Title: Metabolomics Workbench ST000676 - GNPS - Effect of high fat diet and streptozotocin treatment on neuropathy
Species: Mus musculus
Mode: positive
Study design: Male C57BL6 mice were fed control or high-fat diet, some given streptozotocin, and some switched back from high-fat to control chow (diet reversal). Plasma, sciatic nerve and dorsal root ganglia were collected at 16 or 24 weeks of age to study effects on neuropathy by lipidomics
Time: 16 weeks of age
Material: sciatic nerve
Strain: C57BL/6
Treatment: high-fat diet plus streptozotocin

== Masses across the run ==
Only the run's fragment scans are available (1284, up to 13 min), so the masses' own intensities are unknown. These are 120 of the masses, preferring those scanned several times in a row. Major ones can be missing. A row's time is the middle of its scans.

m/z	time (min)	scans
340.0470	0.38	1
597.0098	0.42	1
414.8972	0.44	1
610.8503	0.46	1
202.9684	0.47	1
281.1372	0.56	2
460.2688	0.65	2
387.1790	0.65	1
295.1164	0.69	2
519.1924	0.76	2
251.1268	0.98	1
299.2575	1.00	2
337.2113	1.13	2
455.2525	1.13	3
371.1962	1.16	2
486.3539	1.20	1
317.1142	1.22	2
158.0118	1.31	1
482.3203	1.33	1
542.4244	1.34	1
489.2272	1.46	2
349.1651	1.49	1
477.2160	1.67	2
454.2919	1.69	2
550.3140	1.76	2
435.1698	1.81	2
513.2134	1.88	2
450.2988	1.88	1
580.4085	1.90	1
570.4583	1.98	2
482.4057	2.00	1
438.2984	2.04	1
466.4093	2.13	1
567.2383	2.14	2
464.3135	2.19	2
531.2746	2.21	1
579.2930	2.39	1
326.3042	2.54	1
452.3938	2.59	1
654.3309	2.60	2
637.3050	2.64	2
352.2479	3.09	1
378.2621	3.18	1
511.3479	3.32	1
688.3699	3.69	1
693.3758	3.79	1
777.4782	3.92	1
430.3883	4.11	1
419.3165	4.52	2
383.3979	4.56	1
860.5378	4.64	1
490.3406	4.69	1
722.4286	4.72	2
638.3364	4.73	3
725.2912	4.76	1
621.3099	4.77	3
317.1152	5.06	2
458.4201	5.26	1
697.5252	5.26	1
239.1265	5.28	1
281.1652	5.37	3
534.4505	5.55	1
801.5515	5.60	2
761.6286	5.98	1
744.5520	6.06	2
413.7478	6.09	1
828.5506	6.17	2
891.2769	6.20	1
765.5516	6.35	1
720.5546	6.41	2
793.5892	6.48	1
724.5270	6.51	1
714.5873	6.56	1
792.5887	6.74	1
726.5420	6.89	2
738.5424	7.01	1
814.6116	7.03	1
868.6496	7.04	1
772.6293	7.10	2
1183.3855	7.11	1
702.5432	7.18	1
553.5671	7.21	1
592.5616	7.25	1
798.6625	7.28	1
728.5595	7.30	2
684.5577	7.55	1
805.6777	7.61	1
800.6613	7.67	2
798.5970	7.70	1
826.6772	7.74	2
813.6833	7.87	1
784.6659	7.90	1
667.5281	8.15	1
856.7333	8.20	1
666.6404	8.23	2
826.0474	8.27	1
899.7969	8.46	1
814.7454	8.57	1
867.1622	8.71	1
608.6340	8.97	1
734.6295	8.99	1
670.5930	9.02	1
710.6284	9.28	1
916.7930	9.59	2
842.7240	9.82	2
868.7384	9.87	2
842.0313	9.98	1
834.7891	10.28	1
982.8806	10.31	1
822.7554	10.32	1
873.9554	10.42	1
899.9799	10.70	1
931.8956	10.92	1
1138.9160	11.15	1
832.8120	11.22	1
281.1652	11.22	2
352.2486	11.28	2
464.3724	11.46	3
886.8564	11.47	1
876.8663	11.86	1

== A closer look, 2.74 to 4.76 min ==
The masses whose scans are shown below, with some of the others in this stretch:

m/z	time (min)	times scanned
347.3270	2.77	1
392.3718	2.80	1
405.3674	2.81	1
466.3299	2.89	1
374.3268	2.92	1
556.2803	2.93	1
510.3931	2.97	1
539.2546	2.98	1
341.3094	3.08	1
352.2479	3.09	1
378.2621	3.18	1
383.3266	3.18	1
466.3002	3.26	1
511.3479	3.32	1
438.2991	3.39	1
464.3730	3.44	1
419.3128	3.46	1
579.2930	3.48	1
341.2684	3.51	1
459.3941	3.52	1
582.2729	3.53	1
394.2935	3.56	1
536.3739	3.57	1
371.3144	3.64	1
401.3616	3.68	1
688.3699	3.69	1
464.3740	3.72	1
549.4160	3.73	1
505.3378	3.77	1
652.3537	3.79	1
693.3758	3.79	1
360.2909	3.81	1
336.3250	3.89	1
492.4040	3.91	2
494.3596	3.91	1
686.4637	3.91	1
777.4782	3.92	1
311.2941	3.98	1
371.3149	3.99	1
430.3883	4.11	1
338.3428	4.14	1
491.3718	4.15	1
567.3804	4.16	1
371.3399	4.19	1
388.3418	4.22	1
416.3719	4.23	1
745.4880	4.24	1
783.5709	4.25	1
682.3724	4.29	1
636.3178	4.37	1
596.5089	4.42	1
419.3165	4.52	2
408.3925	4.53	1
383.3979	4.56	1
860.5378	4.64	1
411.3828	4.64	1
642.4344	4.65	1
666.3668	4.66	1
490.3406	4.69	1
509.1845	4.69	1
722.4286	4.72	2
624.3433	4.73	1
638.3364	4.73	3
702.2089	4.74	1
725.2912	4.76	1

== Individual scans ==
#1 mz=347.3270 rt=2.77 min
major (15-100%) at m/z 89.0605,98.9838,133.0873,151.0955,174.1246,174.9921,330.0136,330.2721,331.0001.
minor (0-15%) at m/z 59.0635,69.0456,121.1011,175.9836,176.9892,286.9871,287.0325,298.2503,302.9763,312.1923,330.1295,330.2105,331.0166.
Fragments with one fitting formula: 121.1011 C9H13+, 89.0605 C4H9O2+. No formula scored well. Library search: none.

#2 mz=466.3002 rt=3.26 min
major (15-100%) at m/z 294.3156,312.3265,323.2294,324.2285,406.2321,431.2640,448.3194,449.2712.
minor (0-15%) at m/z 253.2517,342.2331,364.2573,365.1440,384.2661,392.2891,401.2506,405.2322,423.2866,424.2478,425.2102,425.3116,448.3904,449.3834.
Neutral losses: NH3 to 449.2712, H2O + NH3 to 431.2640. No formula scored well. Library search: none.

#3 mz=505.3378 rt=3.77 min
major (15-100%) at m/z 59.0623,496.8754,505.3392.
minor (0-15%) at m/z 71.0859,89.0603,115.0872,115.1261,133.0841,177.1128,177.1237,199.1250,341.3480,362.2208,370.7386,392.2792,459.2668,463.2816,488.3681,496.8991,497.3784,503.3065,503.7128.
Fragments with one fitting formula: 115.0872 C5H11N2O+, 89.0603 C4H9O2+, 71.0859 C5H11+. No formula scored well. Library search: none.

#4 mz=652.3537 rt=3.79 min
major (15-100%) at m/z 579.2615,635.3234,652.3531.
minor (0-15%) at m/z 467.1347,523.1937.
Neutral losses: NH3 to 635.3234. Assigned ions: 635.3234 C34H53O7P2+, 579.2615 C30H45O7P2+. Ion formula probably C34H56NO7P2+.

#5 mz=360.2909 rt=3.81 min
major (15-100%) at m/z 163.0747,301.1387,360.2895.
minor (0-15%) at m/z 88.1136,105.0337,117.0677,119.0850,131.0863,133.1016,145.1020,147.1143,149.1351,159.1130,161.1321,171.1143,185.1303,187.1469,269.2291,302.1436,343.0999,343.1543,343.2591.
Ion formula probably C23H38NO2+. This scan alone may not settle the call.

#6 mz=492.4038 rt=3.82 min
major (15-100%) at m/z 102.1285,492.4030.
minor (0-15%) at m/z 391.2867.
Ion formula probably C30H54NO4+.

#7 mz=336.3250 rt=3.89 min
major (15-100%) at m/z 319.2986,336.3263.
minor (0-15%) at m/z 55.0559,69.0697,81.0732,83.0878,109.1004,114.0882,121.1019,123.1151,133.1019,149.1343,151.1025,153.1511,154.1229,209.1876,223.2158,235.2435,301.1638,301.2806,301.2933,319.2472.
Neutral losses: NH3 to 319.2986. Assigned ions: 319.2986 C22H39O+, 154.1229 C9H16NO+, 133.1019 C10H13+, 109.1004 C8H13+, 69.0697 C5H9+. Ion formula probably C22H42NO+.

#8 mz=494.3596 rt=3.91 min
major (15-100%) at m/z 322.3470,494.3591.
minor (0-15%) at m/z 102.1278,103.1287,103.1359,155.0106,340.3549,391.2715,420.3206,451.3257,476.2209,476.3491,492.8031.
Neutral losses: H2O to 476.3491. Peaks explained: 476.3491 C25H51NO5P+, 340.3549 C22H46NO+, 322.3470 C22H44N+. Probably LPE O-20:1, C25H52NO6P, as [M+H]+.

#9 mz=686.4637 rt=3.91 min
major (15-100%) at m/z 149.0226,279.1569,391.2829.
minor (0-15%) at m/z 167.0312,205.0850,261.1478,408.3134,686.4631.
Ion formula probably C40H64NO8+. This ion alone may not settle the call.

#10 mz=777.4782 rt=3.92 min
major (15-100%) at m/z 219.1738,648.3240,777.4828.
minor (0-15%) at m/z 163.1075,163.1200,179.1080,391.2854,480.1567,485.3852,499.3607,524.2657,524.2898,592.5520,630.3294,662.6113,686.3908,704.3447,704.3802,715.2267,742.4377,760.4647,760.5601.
Neutral losses: H2O + NH3 to 742.4377. Fragments with one fitting formula: 163.1075 C6H15N2O3+. No formula scored well. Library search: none.

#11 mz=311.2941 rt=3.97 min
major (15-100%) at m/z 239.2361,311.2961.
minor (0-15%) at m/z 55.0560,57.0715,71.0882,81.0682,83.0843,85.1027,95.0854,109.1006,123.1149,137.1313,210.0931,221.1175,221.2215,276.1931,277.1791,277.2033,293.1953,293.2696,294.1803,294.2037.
Ion formula probably C20H39O2+. This scan alone may not settle the call.

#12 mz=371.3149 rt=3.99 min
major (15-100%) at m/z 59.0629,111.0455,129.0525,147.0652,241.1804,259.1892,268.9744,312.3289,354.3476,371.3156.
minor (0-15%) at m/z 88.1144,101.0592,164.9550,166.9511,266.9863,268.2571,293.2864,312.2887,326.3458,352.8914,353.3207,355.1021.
Ion formula C22H43O4+; adduct and structure open. This scan alone may not settle the call.

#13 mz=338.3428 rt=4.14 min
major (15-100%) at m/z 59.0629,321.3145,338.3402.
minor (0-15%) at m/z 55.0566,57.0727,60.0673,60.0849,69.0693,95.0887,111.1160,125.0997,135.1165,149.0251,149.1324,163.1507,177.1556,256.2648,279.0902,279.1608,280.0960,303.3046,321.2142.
Neutral losses: NH3 to 321.3145, H2O + NH3 to 303.3046. Assigned ions: 321.3145 C22H41O+, 303.3046 C22H39+, 135.1165 C10H15+. Ion formula C22H44NO+; adduct and structure open.

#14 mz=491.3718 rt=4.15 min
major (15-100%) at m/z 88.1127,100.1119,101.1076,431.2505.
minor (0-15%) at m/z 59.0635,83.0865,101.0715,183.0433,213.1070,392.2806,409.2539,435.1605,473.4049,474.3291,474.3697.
Fragments with one fitting formula: 101.1076 C5H13N2+, 101.0715 C4H9N2O+, 100.1119 C6H14N+, 88.1127 C5H14N+. No formula scored well. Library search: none.

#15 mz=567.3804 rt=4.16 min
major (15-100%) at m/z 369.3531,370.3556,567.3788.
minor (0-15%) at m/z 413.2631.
C29H56N2NaO5S+; most likely C29H56N2O5S as [M+Na]+. No structure assigned. This ion alone may not settle the call.

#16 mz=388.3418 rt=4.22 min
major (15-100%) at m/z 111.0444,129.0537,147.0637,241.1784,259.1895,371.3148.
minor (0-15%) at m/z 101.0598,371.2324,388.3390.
Neutral losses: NH3 to 371.3148. Assigned ions: 371.3148 C22H43O4+, 259.1895 C14H27O4+, 129.0537 C6H9O3+, 111.0444 C6H7O2+. [M+NH4]+ of C22H42O4, probably Di(2-ethylhexyl) adipate, CCCCC(CC)COC(=O)CCCCC(=O)OCC(CC)CCCC.
Possible structures for C22H42O4 [M+NH4]+ (probability): Di(2-ethylhexyl) adipate, CCCCC(CC)COC(=O)CCCCC(=O)OCC(CC)CCCC (0.85); Dioctyl adipate, CCCCCCCCOC(=O)CCCCC(=O)OCCCCCCCC (0.07); none of these (0.08)

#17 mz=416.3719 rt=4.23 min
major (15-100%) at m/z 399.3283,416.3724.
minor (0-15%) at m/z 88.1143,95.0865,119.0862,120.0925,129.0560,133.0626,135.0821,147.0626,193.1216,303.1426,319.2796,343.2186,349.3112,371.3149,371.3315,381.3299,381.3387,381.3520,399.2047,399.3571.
Neutral losses: C2H7N to 371.3149. Ion formula probably C24H50NO4+. This scan alone may not settle the call.

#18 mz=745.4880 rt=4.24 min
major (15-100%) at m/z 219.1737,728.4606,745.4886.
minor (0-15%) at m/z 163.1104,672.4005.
Neutral losses: NH3 to 728.4606. Peaks explained: 728.4606 C44H62N3O6+, 219.1737 C15H23O+. Tentatively CC(C)(C)c1cc(Cn2c(=O)n(Cc3cc(C(C)(C)C)c(O)c(C(C)(C)C)c3)c(=O)n(Cc3cc(C(C)(C)C)c(O)c(C(C)(C)C)c3)c2=O)ccc1O (C44H61N3O6, [M+NH4]+). Likely class: Benzene and substituted derivatives.
Possible structures for C44H61N3O6 [M+NH4]+ (probability): CC(C)(C)c1cc(Cn2c(=O)n(Cc3cc(C(C)(C)C)c(O)c(C(C)(C)C)c3)c(=O)n(Cc3cc(C(C)(C)C)c(O)c(C(C)(C)C)c3)c2=O)ccc1O (0.67); none of these (0.33)

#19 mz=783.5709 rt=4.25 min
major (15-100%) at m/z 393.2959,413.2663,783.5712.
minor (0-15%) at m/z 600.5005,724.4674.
C46H80NaO8+; most likely C46H80O8 as [M+Na]+. No structure assigned.

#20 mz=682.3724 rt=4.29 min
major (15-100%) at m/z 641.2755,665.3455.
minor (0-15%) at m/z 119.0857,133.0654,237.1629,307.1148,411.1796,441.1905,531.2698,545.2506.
Neutral losses: NH3 to 665.3455. Fragments with one fitting formula: 119.0857 C9H11+. No formula scored well. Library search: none.

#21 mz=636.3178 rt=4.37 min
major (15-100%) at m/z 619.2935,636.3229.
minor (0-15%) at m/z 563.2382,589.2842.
Candidate ion formulas, none certain: C33H50NO9S+ 0.10. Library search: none.

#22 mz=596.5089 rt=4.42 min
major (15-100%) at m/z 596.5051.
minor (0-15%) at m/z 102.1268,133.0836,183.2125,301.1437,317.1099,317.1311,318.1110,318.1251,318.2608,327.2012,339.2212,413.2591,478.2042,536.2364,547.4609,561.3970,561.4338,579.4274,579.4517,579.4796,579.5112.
Neutral losses: NH3 to 579.4796. Ion formula probably C32H70NO8+. This scan alone may not settle the call.

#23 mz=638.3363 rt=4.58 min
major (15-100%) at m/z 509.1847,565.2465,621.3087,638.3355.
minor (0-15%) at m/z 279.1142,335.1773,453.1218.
Neutral losses: NH3 to 621.3087. Fragments: 621.3087 C33H51O7P2+, 509.1847 C25H35O7P2+. Ion formula probably C33H54NO7P2+.
Possible structures for C33H50O7P2 [M+NH4]+ (probability): CC(C)(C)c1ccc(OP2OCC3(CO2)COP(=O)(Oc2ccc(C(C)(C)C)cc2C(C)(C)C)OC3)c(C(C)(C)C)c1 (0.39); none of these (0.61)

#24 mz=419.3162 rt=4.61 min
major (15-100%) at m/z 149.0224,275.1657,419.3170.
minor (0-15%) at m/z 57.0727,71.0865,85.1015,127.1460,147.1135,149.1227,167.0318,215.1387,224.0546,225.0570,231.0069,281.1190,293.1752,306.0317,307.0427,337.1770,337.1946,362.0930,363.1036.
Ion formula C26H43O4+; adduct and structure open. This scan alone may not settle the call.

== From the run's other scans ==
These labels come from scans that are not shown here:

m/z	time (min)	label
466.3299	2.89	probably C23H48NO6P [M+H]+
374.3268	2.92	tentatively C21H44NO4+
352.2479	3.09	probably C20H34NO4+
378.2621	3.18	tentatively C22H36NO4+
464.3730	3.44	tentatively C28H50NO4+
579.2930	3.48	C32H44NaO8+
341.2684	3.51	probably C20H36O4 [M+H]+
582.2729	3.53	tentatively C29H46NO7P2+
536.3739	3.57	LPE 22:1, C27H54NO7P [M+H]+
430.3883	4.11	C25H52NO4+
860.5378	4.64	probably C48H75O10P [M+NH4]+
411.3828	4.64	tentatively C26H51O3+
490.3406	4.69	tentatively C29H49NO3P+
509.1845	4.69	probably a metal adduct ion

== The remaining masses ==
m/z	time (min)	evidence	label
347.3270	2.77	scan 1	unassigned
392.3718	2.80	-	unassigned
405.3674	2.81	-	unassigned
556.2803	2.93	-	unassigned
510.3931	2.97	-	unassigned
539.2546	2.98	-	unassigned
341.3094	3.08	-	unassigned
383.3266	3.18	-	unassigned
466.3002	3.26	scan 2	unassigned
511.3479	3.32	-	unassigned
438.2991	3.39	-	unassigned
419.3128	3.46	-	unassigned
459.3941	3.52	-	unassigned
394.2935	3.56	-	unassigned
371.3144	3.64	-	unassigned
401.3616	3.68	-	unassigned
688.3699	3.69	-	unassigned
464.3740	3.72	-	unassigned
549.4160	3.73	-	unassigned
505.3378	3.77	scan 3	unassigned
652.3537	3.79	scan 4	tentatively C34H56NO7P2+
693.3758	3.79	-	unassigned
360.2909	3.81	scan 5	tentatively C23H38NO2+
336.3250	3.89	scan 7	tentatively C22H42NO+
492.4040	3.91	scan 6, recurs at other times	tentatively C30H54NO4+ (perhaps background, or a peak's tail)
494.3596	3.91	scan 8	likely LPE O-20:1, C25H52NO6P [M+H]+
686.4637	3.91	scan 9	tentatively C40H64NO8+
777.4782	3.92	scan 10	unassigned
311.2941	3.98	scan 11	tentatively C20H39O2+
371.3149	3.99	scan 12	probably C22H43O4+
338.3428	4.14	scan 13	probably C22H44NO+
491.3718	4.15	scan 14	unassigned
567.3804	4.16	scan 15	probably C29H56N2O5S [M+Na]+
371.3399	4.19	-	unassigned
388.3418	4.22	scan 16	likely Di(2-ethylhexyl) adipate, C22H42O4 [M+NH4]+, usually a lab contaminant
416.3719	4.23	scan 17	tentatively C24H50NO4+
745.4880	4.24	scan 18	tentatively CC(C)(C)c1cc(Cn2c(=O)n(Cc3cc(C(C)(C)C)c(O)c(C(C)(C)C)c3)c(=O)n(Cc3cc(C(C)(C)C)c(O)c(C(C)(C)C)c3)c2=O)ccc1O, C44H61N3O6 [M+NH4]+, usually a lab contaminant
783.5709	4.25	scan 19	probably C46H80O8 [M+Na]+
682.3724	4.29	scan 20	unassigned
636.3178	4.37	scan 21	unassigned
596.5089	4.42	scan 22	tentatively C32H70NO8+
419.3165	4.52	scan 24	probably C26H43O4+
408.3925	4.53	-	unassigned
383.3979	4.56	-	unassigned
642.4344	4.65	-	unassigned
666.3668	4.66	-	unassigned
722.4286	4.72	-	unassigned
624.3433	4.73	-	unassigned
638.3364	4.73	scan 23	tentatively C33H54NO7P2+
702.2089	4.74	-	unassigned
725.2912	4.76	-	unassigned